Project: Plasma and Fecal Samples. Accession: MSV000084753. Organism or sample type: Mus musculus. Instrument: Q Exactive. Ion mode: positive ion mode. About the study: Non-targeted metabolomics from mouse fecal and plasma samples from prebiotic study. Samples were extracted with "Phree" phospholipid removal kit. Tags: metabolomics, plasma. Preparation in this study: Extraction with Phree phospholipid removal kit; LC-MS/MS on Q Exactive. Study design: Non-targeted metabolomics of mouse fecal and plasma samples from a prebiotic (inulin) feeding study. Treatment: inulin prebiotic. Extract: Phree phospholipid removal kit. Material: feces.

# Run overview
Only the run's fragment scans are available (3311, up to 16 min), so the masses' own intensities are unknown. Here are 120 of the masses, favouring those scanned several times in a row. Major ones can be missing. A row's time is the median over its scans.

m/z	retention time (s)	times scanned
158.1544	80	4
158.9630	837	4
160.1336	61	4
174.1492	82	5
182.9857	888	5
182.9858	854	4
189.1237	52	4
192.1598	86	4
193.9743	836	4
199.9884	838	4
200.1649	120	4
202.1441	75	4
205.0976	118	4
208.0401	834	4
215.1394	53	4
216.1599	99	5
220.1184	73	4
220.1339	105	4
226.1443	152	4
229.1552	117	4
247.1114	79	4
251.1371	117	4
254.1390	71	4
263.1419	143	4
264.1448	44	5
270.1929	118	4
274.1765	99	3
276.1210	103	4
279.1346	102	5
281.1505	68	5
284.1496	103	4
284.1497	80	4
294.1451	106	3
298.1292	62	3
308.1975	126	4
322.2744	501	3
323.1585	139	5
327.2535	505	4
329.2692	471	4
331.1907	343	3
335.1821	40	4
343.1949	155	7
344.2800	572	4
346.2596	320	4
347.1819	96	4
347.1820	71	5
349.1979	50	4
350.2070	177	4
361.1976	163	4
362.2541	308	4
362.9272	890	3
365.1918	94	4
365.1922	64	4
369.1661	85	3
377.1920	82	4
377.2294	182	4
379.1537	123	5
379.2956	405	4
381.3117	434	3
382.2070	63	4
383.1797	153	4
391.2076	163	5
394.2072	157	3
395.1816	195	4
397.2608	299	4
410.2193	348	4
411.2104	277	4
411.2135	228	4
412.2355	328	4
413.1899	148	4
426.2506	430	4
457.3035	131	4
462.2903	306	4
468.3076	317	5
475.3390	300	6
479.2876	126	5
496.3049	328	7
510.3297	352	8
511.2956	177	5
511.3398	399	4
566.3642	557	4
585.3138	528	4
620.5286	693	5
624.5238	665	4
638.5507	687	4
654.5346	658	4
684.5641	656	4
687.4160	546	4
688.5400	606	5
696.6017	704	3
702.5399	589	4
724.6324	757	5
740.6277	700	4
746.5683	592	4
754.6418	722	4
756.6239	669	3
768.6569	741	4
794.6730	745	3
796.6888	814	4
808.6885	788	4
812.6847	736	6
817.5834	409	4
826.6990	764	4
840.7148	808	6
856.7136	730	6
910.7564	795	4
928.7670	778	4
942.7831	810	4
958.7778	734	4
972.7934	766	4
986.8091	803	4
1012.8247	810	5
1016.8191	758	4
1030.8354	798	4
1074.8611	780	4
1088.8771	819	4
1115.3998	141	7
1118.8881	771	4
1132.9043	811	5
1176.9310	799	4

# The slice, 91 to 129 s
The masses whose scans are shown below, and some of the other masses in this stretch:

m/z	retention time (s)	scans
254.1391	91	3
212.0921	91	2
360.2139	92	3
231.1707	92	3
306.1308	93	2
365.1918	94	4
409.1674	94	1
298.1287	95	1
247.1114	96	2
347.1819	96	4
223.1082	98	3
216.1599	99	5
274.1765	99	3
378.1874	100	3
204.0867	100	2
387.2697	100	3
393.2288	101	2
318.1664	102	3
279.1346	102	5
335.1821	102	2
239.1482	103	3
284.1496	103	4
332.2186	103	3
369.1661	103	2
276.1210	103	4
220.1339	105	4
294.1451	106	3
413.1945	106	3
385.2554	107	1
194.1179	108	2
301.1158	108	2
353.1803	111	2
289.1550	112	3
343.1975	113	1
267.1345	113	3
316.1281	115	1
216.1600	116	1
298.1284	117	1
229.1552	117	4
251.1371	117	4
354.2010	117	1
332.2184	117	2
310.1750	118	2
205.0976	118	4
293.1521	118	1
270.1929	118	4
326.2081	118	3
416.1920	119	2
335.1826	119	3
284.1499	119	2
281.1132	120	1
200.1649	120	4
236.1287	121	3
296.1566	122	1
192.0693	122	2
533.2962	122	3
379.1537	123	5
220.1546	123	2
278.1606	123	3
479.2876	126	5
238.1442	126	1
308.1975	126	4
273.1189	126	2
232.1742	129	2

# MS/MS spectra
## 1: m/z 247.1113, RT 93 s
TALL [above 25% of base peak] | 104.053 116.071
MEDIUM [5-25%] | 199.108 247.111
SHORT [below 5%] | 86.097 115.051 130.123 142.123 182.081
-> Composition C10H19N2O3S+; not identified further. Class: Carboxylic acids and derivatives.
Assigned peaks:
104.053 = C4H10NS+
116.071 = C5H10NO2+
130.123 = C7H16NO+
199.108 = C9H15N2O3+ (CH4S lost)
247.111 = C10H19N2O3S+ precursor

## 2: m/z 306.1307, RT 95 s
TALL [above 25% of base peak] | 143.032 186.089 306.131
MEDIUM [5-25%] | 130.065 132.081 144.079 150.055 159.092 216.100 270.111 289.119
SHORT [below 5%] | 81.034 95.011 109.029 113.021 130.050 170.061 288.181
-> [M+Na]+ of C14H21NO5; a weak lead is 3,4,5,6-tetrahydroxy-2-(2-phenylethylamino)hexanal, O=CC(NCCc1ccccc1)C(O)C(O)C(O)CO or something close to it.
Assigned peaks:
95.011 = C3H4NaO2+
130.065 = C9H8N+
132.081 = C9H10N+
143.032 = C4H8NaO4+
144.079 = C8H11NNa+
150.055 = C8H8NO2+
170.061 = C11H8NO+
186.089 = C10H13NNaO+
216.100 = C11H15NNaO2+ (C3H6O3 lost)
306.131 = C14H21NNaO5+ precursor
Possible structures for C14H21NO5 [M+Na]+ (probability):
27% 3,4,5,6-tetrahydroxy-2-(2-phenylethylamino)hexanal, O=CC(NCCc1ccccc1)C(O)C(O)C(O)CO
73% something else

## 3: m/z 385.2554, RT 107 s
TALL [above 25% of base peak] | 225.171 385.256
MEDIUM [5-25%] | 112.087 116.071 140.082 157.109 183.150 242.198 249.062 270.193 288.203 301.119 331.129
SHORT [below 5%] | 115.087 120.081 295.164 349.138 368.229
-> Tentative composition C17H33N6O4+. This scan alone may not settle the call.
Assigned peaks:
112.087 = C5H10N3+
115.087 = C5H11N2O+
116.071 = C5H10NO2+
120.081 = C8H10N+
140.082 = C6H10N3O+
157.109 = C6H13N4O+
183.150 = C10H19N2O+
225.171 = C11H21N4O+
242.198 = C11H24N5O+
270.193 = C12H24N5O2+
288.203 = C12H26N5O3+ (C5H7NO lost)
295.164 = C13H21N5O3+•
368.229 = C17H30N5O4+ (NH3 lost)
385.256 = C17H33N6O4+ precursor

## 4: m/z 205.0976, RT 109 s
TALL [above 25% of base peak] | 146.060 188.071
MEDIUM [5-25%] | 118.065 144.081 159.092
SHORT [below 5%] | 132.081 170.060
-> C11H12N2O2, seen as [M+H]+. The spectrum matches Tryptophan, NC(Cc1c[nH]c2ccccc12)C(=O)O (MSI level 2). The spectrum does not separate it from O=C(O)CNCc1c[nH]c2ccccc12. (Organoheterocyclic compounds > Indoles and derivatives).
Assigned peaks:
118.065 = C8H8N+ (C3H5NO2 lost)
132.081 = C9H10N+ (C2H3NO2 lost)
144.081 = C10H10N+ (CH3NO2 lost)
146.060 = C9H8NO+ (C2H5NO lost)
159.092 = C10H11N2+ (CH2O2 lost)
170.060 = C11H8NO+ (H2O + NH3 lost)
188.071 = C11H10NO2+ (NH3 lost)

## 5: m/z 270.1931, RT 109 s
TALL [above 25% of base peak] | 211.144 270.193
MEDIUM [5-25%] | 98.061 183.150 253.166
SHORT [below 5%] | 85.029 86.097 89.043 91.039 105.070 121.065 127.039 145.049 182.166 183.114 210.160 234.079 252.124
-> Composition C12H24N5O2+; not identified further. Class: Carboxylic acids and derivatives.
Assigned peaks:
85.029 = C4H5O2+
86.097 = C5H12N+
98.061 = C5H8NO+
183.150 = C10H19N2O+ (C2H5N3O lost)
210.160 = C11H20N3O+ (CH4N2O lost)
211.144 = C11H19N2O2+ (CH5N3 lost)
253.166 = C12H21N4O2+ (NH3 lost)
270.193 = C12H24N5O2+ precursor

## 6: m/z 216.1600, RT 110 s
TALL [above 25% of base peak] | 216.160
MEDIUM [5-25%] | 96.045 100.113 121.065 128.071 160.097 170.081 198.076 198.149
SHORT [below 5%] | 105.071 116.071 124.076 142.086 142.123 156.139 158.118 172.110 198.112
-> C11H22NO3+; most likely C11H21NO3 as [M+H]+. No structure assigned.
Assigned peaks:
96.045 = C5H6NO+
100.113 = C6H14N+
105.071 = C8H9+
116.071 = C5H10NO2+
121.065 = C8H9O+
128.071 = C6H10NO2+ (C5H12O lost)
142.086 = C7H12NO2+ (C4H10O lost)
142.123 = C8H16NO+ (C3H6O2 lost)
156.139 = C9H18NO+ (C2H4O2 lost)
158.118 = C8H16NO2+ (C3H6O lost)
160.097 = C7H14NO3+ (C4H8 lost)
198.149 = C11H20NO2+ (H2O lost)
216.160 = C11H22NO3+ precursor

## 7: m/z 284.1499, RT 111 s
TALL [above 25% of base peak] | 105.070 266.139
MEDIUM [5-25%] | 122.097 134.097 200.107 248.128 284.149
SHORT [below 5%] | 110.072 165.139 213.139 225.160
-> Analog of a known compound (OCC(O)C(O)C(O)C(CO)NCCc1ccccc1); mass difference -2.0157, -H2. 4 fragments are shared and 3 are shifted. So [M+H]+ of C14H21NO5. Reads as two fewer hydrogens (one more ring or double bond). The link is tentative.
Assigned peaks:
105.070 = C8H9+
122.097 = C8H12N+
134.097 = C9H12N+
248.128 = C14H18NO3+ (2 H2O lost)
266.139 = C14H20NO4+ (H2O lost)
284.149 = C14H22NO5+ precursor

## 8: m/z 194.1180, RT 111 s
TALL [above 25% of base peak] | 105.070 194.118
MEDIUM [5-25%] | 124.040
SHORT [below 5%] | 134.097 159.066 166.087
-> Composition C11H16NO2+; not identified further.
Assigned peaks:
105.070 = C8H9+ (C3H7NO2 lost)
124.040 = C6H6NO2+ (C5H10 lost)
194.118 = C11H16NO2+ precursor

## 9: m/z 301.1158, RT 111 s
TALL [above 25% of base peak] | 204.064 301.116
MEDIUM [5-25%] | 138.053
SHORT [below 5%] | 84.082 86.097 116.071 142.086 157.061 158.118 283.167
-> C14H18N2NaO4+; most likely C14H18N2O4 as [M+Na]+. No structure assigned. Class: Carboxylic acids and derivatives.
Assigned peaks:
84.082 = C5H10N+
86.097 = C5H12N+
138.053 = C5H9NNaO2+
158.118 = C8H16NO2+
204.064 = C9H11NNaO3+ (C5H7NO lost)
301.116 = C14H18N2NaO4+ precursor
Possible structures for C14H18N2O4 [M+Na]+ (probability):
33% prolyltyrosine, O=C(O)C(Cc1ccc(O)cc1)NC(=O)C1CCCN1
3% tyrosyl-proline, NC(Cc1ccc(O)cc1)C(=O)N1CCCC1C(=O)O
64% something else

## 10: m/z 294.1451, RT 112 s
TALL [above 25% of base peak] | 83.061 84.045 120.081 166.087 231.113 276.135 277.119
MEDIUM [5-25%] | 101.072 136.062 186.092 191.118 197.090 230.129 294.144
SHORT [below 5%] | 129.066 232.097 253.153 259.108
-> [M+H]+ of C14H19N3O4; a weak lead is Gln-Phe, NC(=O)CCC(N)C(=O)NC(Cc1ccccc1)C(=O)O or something close to it. Class: Carboxylic acids and derivatives.
Assigned peaks:
83.061 = C4H7N2+
84.045 = C4H6NO+
101.072 = C4H9N2O+
120.081 = C8H10N+
166.087 = C9H12NO2+
186.092 = C12H12NO+
191.118 = C11H15N2O+
230.129 = C13H16N3O+ (CH2O2 + H2O lost)
231.113 = C13H15N2O2+ (CH5NO2 lost)
259.108 = C14H15N2O3+ (H2O + NH3 lost)
276.135 = C14H18N3O3+ (H2O lost)
277.119 = C14H17N2O4+ (NH3 lost)
294.144 = C14H20N3O4+ precursor

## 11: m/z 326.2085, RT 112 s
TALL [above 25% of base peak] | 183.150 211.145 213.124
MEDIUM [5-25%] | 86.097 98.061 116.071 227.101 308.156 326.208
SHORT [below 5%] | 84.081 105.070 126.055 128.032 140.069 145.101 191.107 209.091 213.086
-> C16H28N3O4+; most likely C16H27N3O4 as [M+H]+. No structure assigned. Class: Polypeptides.
Assigned peaks:
86.097 = C5H12N+
98.061 = C5H8NO+
116.071 = C5H10NO2+
183.150 = C10H19N2O+
191.107 = C12H15O2+
211.145 = C11H19N2O2+
213.124 = C10H17N2O3+
326.208 = C16H28N3O4+ precursor
Possible structures for C16H27N3O4 [M+H]+ (probability):
47% Ile-Pro-Pro, CCC(C)C(N)C(=O)N1CCCC1C(=O)N1CCCC1C(=O)O
32% Leu-Pro-Pro, CC(C)CC(N)C(=O)N1CCCC1C(=O)N1CCCC1C(=O)O
21% something else

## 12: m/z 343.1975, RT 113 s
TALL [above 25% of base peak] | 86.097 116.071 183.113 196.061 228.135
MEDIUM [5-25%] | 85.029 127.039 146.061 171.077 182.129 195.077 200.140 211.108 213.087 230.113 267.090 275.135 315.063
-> [M+H]+ of C15H26N4O5; a weak lead is Leu-Asn-Pro, CC(C)CC(N)C(=O)NC(CC(N)=O)C(=O)N1CCCC1C(=O)O or something close to it. Class: Polypeptides.
Assigned peaks:
85.029 = C4H5O2+
86.097 = C5H12N+
116.071 = C5H10NO2+
127.039 = C6H7O3+
146.061 = C9H8NO+
171.077 = C7H11N2O3+
182.129 = C9H16N3O+
183.113 = C9H15N2O2+
195.077 = C9H11N2O3+
196.061 = C9H10NO4+
200.140 = C9H18N3O2+
211.108 = C10H15N2O3+
213.087 = C9H13N2O4+
228.135 = C10H18N3O3+
230.113 = C9H16N3O4+
275.135 = C10H19N4O5+ (C5H8 lost)

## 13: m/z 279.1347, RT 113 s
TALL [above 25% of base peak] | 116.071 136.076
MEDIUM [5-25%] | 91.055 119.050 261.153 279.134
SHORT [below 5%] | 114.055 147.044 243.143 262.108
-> [M+H]+, C14H18N2O4, NC(Cc1ccc(O)cc1)C(=O)N1CCCC1C(=O)O, tyrosyl-proline [level 2]. Belongs to Carboxylic acids and derivatives.
Assigned peaks:
91.055 = C7H7+ benzyl/tropylium
114.055 = C5H8NO2+ (piece *N1CCCC1C(=O)O)
116.071 = C5H10NO2+ (piece *N1CCCC1C(=O)O)
119.050 = C8H7O+
136.076 = C8H10NO+ tyrosine immonium
147.044 = C9H7O2+
262.108 = C14H16NO4+ (NH3 lost)
279.134 = C14H19N2O4+ precursor

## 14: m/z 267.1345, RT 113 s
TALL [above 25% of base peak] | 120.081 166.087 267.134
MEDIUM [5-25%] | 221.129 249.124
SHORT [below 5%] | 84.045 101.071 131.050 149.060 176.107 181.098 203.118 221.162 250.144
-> Likely H-Thr-Phe-OH, CC(O)C(N)C(=O)NC(Cc1ccccc1)C(=O)O or a close isomer (C13H18N2O4, [M+H]+). Class: Carboxylic acids and derivatives.
Assigned peaks:
84.045 = C4H6NO+
120.081 = C8H10N+
166.087 = C9H12NO2+
221.129 = C12H17N2O2+ (CH2O2 lost)
249.124 = C13H17N2O3+ (H2O lost)
267.134 = C13H19N2O4+ precursor

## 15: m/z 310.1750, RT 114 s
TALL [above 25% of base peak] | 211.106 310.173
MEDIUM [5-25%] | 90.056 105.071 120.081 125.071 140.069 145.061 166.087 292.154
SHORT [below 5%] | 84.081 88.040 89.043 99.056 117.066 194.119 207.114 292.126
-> C13H25N3NaO4+; most likely C13H25N3O4 as [M+Na]+. No structure assigned. This scan alone may not settle the call.
Assigned peaks:
84.081 = C5H10N+
88.040 = C3H6NO2+
90.056 = C3H8NO2+
99.056 = C4H7N2O+
105.071 = C8H9+
117.066 = C4H9N2O2+
120.081 = C8H10N+
125.071 = C6H9N2O+
140.069 = C5H11NNaO2+
145.061 = C5H9N2O3+
166.087 = C9H12NO2+
194.119 = C11H16NO2+
207.114 = C11H15N2O2+
211.106 = C8H16N2NaO3+ (C5H9NO lost)
310.173 = C13H25N3NaO4+ precursor

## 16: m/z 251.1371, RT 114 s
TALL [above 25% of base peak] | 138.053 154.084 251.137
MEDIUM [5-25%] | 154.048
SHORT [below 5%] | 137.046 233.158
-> C11H20N2NaO3+; most likely C11H20N2O3 as [M+Na]+. No structure assigned. Class: Carboxylic acids and derivatives.
Assigned peaks:
138.053 = C5H9NNaO2+
154.048 = C5H9NNaO3+ (C6H11N lost)
154.084 = C6H13NNaO2+ (C5H7NO lost)
251.137 = C11H20N2NaO3+ precursor
Possible structures for C11H20N2O3 [M+Na]+ (probability):
14% Leucylproline, CC(C)CC(N)C(=O)N1CCCC1C(=O)O
8% H-Ile-Pro-OH, CCC(C)C(N)C(=O)N1CCCC1C(=O)O
6% Pro-ile, CCC(C)C(NC(=O)C1CCCN1)C(=O)O
72% something else

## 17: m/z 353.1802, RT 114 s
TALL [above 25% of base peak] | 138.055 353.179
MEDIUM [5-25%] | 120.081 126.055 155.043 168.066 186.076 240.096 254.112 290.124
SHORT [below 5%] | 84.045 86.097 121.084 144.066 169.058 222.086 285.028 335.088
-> By mass alone: 144.066 C6H10NO3+, 126.055 C6H8NO2+, 120.081 C8H10N+, 86.097 C5H12N+, 84.045 C4H6NO+. Possible markers: 120.081 (phenylalanine immonium). No confident formula. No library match.

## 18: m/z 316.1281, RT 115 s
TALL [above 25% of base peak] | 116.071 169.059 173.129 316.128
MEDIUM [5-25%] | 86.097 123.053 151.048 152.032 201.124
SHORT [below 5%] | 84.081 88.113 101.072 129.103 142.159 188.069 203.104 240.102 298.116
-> Tentative composition C14H19N3NaO4+. Another ion of the same compound would help confirm this.
Assigned peaks:
84.081 = C5H10N+
86.097 = C5H12N+
88.113 = C5H14N+
101.072 = C4H9N2O+
116.071 = C5H10NO2+
123.053 = C4H8N2NaO+
129.103 = C6H13N2O+
151.048 = C5H8N2NaO2+
152.032 = C5H7NNaO3+
169.059 = C5H10N2NaO3+
173.129 = C8H17N2O2+
188.069 = C9H11NNaO2+
201.124 = C9H17N2O3+
203.104 = C8H15N2O4+
298.116 = C14H17N3NaO3+ (H2O lost)
316.128 = C14H19N3NaO4+ precursor

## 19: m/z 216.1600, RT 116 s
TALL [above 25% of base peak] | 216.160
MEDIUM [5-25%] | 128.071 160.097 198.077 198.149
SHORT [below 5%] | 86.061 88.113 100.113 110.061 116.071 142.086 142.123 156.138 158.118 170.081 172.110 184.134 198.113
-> C11H22NO3+; most likely C11H21NO3 as [M+H]+. No structure assigned.
Assigned peaks:
86.061 = C4H8NO+
88.113 = C5H14N+
100.113 = C6H14N+
110.061 = C6H8NO+
116.071 = C5H10NO2+
128.071 = C6H10NO2+ (C5H12O lost)
142.086 = C7H12NO2+ (C4H10O lost)
142.123 = C8H16NO+ (C3H6O2 lost)
156.138 = C9H18NO+ (C2H4O2 lost)
158.118 = C8H16NO2+ (C3H6O lost)
160.097 = C7H14NO3+ (C4H8 lost)
184.134 = C10H18NO2+ (CH4O lost)
198.149 = C11H20NO2+ (H2O lost)
216.160 = C11H22NO3+ precursor

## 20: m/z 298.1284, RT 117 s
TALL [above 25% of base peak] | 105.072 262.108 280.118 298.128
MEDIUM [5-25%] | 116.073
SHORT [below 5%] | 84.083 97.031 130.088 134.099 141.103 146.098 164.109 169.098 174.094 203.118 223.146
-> C14H20NO6+; most likely C14H19NO6 as [M+H]+. No structure assigned. Class: Carboxylic acids and derivatives. This scan alone may not settle the call.
Assigned peaks:
262.108 = C14H16NO4+ (2 H2O lost)
280.118 = C14H18NO5+ (H2O lost)
298.128 = C14H20NO6+ precursor
Possible structures for C14H19NO6 [M+H]+ (probability):
19% O=C(O)C(Cc1ccccc1)NCC1(O)OCC(O)C1O
16% O=C(O)C(Cc1ccccc1)NCC(=O)C(O)C(O)CO
65% something else

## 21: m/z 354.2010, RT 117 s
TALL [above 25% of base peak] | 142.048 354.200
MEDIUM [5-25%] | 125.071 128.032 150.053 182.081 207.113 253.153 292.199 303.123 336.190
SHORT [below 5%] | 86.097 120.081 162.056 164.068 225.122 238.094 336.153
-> C15H29N3NaO5+; most likely C15H29N3O5 as [M+Na]+. No structure assigned. Another ion of the same compound would help confirm this.
Assigned peaks:
86.097 = C5H12N+
120.081 = C8H10N+
125.071 = C6H9N2O+
128.032 = C3H7NNaO3+
142.048 = C4H9NNaO3+
150.053 = C6H9NNaO2+
162.056 = C9H8NO2+
182.081 = C9H12NO3+
225.122 = C9H18N2NaO3+
253.153 = C11H22N2NaO3+
292.199 = C14H27N3NaO2+ (CH2O3 lost)
336.190 = C15H27N3NaO4+ (H2O lost)
354.200 = C15H29N3NaO5+ precursor

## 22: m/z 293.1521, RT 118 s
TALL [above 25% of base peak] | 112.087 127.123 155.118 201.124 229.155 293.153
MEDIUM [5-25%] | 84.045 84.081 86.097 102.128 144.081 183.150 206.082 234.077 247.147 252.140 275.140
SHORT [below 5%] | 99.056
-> By mass alone: 144.081 C10H10N+, 127.123 C7H15N2+, 102.128 C6H16N+, 86.097 C5H12N+, 84.081 C5H10N+, 84.045 C4H6NO+. Possible markers: 86.097 (leucine or isoleucine immonium). Candidate ion formulas, none certain: C12H25N2O4S+ 0.08. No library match.

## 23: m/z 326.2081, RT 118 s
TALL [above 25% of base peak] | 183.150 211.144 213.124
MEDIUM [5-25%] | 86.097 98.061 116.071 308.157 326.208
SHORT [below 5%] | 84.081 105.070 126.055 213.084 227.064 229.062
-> C16H28N3O4+; most likely C16H27N3O4 as [M+H]+. No structure assigned. Class: Polypeptides.
Assigned peaks:
86.097 = C5H12N+
98.061 = C5H8NO+
116.071 = C5H10NO2+
183.150 = C10H19N2O+
211.144 = C11H19N2O2+
213.124 = C10H17N2O3+
326.208 = C16H28N3O4+ precursor
Possible structures for C16H27N3O4 [M+H]+ (probability):
47% Ile-Pro-Pro, CCC(C)C(N)C(=O)N1CCCC1C(=O)N1CCCC1C(=O)O
32% Leu-Pro-Pro, CC(C)CC(N)C(=O)N1CCCC1C(=O)N1CCCC1C(=O)O
21% something else

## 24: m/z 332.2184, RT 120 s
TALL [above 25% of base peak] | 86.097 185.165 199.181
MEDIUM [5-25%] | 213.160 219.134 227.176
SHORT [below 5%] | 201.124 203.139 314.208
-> Appears at about the same time as scan 21, and together they fit one molecule, C15H29N3O5, as [M+Na]+ there and [M+H]+ here. So this ion is probably C15H30N3O5+.
Assigned peaks:
86.097 = C5H12N+
185.165 = C10H21N2O+
199.181 = C11H23N2O+
213.160 = C11H21N2O2+
219.134 = C9H19N2O4+
227.176 = C12H23N2O2+
Possible structures for C15H29N3O5 [M+H]+ (probability):
9% Ile-Ile-Ser, CCC(C)C(N)C(=O)NC(C(=O)NC(CO)C(=O)O)C(C)CC
8% Ile-Leu-Ser, CCC(C)C(N)C(=O)NC(CC(C)C)C(=O)NC(CO)C(=O)O
7% Leu-Ile-Ser, CCC(C)C(NC(=O)C(N)CC(C)C)C(=O)NC(CO)C(=O)O
5% Leu-Leu-Ser, CC(C)CC(N)C(=O)NC(CC(C)C)C(=O)NC(CO)C(=O)O
71% something else

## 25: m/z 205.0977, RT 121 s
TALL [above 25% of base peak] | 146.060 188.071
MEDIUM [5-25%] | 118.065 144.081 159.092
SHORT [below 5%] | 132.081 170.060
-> Tryptophan, C11H12N2O2, [M+H]+, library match (level 2). SMILES NC(Cc1c[nH]c2ccccc12)C(=O)O The spectrum does not separate it from O=C(O)CNCc1c[nH]c2ccccc12. Class: Organoheterocyclic compounds / Indoles and derivatives.
Assigned peaks:
118.065 = C8H8N+ (C3H5NO2 lost)
132.081 = C9H10N+ (C2H3NO2 lost)
144.081 = C10H10N+ (CH3NO2 lost)
146.060 = C9H8NO+ (C2H5NO lost)
159.092 = C10H11N2+ (CH2O2 lost)
170.060 = C11H8NO+ (H2O + NH3 lost)
188.071 = C11H10NO2+ (NH3 lost)

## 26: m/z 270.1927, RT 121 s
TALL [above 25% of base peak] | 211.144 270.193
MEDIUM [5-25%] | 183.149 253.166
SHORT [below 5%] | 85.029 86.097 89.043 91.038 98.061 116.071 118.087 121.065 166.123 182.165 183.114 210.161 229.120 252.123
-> C12H24N5O2+; most likely C12H23N5O2 as [M+H]+. No structure assigned. Class: Carboxylic acids and derivatives.
Assigned peaks:
86.097 = C5H12N+
98.061 = C5H8NO+
116.071 = C5H10NO2+
183.149 = C10H19N2O+ (C2H5N3O lost)
211.144 = C11H19N2O2+ (CH5N3 lost)
253.166 = C12H21N4O2+ (NH3 lost)
270.193 = C12H24N5O2+ precursor
Possible structures for C12H23N5O2 [M+H]+ (probability):
42% cyclo(L-Leu-Arg), CC(C)CC1NC(=O)C(CCCNC(=N)N)NC1=O
8% CCC(C)C1NC(=O)C(CCCNC(=N)N)NC1=O (in silico)
50% something else

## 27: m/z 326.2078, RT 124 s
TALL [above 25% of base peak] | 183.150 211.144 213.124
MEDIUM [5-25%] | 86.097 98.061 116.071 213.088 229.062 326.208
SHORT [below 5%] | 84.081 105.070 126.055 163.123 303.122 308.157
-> C16H28N3O4+; most likely C16H27N3O4 as [M+H]+. No structure assigned. Class: Polypeptides.
Assigned peaks:
86.097 = C5H12N+
98.061 = C5H8NO+
116.071 = C5H10NO2+
126.055 = C6H8NO2+
183.150 = C10H19N2O+
211.144 = C11H19N2O2+
213.088 = C9H13N2O4+
213.124 = C10H17N2O3+
326.208 = C16H28N3O4+ precursor
Possible structures for C16H27N3O4 [M+H]+ (probability):
47% Ile-Pro-Pro, CCC(C)C(N)C(=O)N1CCCC1C(=O)N1CCCC1C(=O)O
32% Leu-Pro-Pro, CC(C)CC(N)C(=O)N1CCCC1C(=O)N1CCCC1C(=O)O
21% something else

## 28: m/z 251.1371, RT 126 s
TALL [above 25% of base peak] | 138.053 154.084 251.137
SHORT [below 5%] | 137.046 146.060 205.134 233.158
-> C11H20N2NaO3+; most likely C11H20N2O3 as [M+Na]+. No structure assigned. Class: Carboxylic acids and derivatives.
Assigned peaks:
138.053 = C5H9NNaO2+
154.084 = C6H13NNaO2+ (C5H7NO lost)
251.137 = C11H20N2NaO3+ precursor
Possible structures for C11H20N2O3 [M+Na]+ (probability):
20% Leucylproline, CC(C)CC(N)C(=O)N1CCCC1C(=O)O
13% H-Ile-Pro-OH, CCC(C)C(N)C(=O)N1CCCC1C(=O)O
5% Pro-ile, CCC(C)C(NC(=O)C1CCCN1)C(=O)O
62% something else

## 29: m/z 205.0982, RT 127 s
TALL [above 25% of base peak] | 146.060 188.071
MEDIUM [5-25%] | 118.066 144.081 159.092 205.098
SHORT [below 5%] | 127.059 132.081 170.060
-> Tryptophan, C11H12N2O2, [M+H]+, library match (level 2). SMILES NC(Cc1c[nH]c2ccccc12)C(=O)O The isomer O=C(O)CNCc1c[nH]c2ccccc12 fits about as well. (Organoheterocyclic compounds > Indoles and derivatives).
Assigned peaks:
118.066 = C8H8N+ (C3H5NO2 lost)
132.081 = C9H10N+ (C2H3NO2 lost)
144.081 = C10H10N+ (CH3NO2 lost)
146.060 = C9H8NO+ (C2H5NO lost)
159.092 = C10H11N2+ (CH2O2 lost)
170.060 = C11H8NO+ (H2O + NH3 lost)
188.071 = C11H10NO2+ (NH3 lost)
205.098 = C11H13N2O2+ precursor

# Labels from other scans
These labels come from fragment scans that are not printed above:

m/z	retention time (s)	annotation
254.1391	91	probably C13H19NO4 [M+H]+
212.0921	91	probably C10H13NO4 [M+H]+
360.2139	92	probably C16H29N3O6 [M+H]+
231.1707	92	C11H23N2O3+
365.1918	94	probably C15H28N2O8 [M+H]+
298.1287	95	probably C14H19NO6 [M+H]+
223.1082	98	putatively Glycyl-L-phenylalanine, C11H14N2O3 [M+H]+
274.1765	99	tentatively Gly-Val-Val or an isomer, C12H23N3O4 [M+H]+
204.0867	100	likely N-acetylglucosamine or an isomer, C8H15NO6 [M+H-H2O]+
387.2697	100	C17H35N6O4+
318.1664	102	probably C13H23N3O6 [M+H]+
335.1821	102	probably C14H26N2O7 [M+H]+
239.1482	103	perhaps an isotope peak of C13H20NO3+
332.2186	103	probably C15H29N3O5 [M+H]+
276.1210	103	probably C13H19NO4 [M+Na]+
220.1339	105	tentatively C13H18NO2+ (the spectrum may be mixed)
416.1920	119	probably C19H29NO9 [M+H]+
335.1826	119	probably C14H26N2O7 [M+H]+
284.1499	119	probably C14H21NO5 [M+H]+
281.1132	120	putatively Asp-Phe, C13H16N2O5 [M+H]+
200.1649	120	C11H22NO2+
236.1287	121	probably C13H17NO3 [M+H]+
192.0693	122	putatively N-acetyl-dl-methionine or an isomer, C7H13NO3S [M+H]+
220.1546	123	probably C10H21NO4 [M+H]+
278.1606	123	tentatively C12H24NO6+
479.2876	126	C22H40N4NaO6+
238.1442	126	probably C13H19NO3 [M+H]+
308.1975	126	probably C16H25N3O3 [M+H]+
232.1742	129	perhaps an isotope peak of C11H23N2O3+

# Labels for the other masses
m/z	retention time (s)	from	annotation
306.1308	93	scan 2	tentatively 3,4,5,6-tetrahydroxy-2-(2-phenylethylamino)hexanal or an isomer, C14H21NO5 [M+Na]+
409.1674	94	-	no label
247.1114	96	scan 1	C10H19N2O3S+
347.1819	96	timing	probably [M+H-H2O]+ of the molecule that gives 365.1918 (C15H28N2O8)
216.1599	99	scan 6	probably C11H21NO3 [M+H]+
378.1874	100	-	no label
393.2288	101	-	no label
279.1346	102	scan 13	putatively tyrosyl-proline, C14H18N2O4 [M+H]+
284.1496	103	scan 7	probably C14H21NO5 [M+H]+
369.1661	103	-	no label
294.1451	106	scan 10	tentatively Gln-Phe or an isomer, C14H19N3O4 [M+H]+
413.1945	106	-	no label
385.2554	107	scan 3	tentatively C17H33N6O4+
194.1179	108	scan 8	C11H16NO2+
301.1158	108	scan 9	probably C14H18N2O4 [M+Na]+
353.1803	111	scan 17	no label
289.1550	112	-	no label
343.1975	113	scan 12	tentatively Leu-Asn-Pro or an isomer, C15H26N4O5 [M+H]+
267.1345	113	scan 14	likely H-Thr-Phe-OH or an isomer, C13H18N2O4 [M+H]+
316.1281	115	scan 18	tentatively C14H19N3NaO4+
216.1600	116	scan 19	probably C11H21NO3 [M+H]+
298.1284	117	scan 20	probably C14H19NO6 [M+H]+
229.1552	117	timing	probably [M+H]+ of the molecule that gives 251.1371 (C11H20N2O3)
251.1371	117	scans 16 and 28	probably C11H20N2O3 [M+Na]+
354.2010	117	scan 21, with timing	probably [M+Na]+ of the molecule that gives 332.2184 (C15H29N3O5)
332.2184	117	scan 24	probably C15H29N3O5 [M+H]+
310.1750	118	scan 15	probably C13H25N3O4 [M+Na]+
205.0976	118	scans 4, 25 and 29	putatively Tryptophan or an isomer, C11H12N2O2 [M+H]+
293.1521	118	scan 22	no label
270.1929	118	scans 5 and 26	probably C12H23N5O2 [M+H]+
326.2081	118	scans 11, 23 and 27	probably C16H27N3O4 [M+H]+
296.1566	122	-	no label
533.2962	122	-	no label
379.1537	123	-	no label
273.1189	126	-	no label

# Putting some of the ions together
- At 94 s, 2 masses probably come from one molecule, C15H28N2O8: 365.1918 [M+H]+ and 347.1819 [M+H-H2O]+.
- At 117 s, 2 masses probably come from one molecule, C11H20N2O3: 251.1371 [M+Na]+ and 229.1552 [M+H]+.
- At 117 s, 2 masses probably come from one molecule, C15H29N3O5: 332.2184 [M+H]+ and 354.2010 [M+Na]+.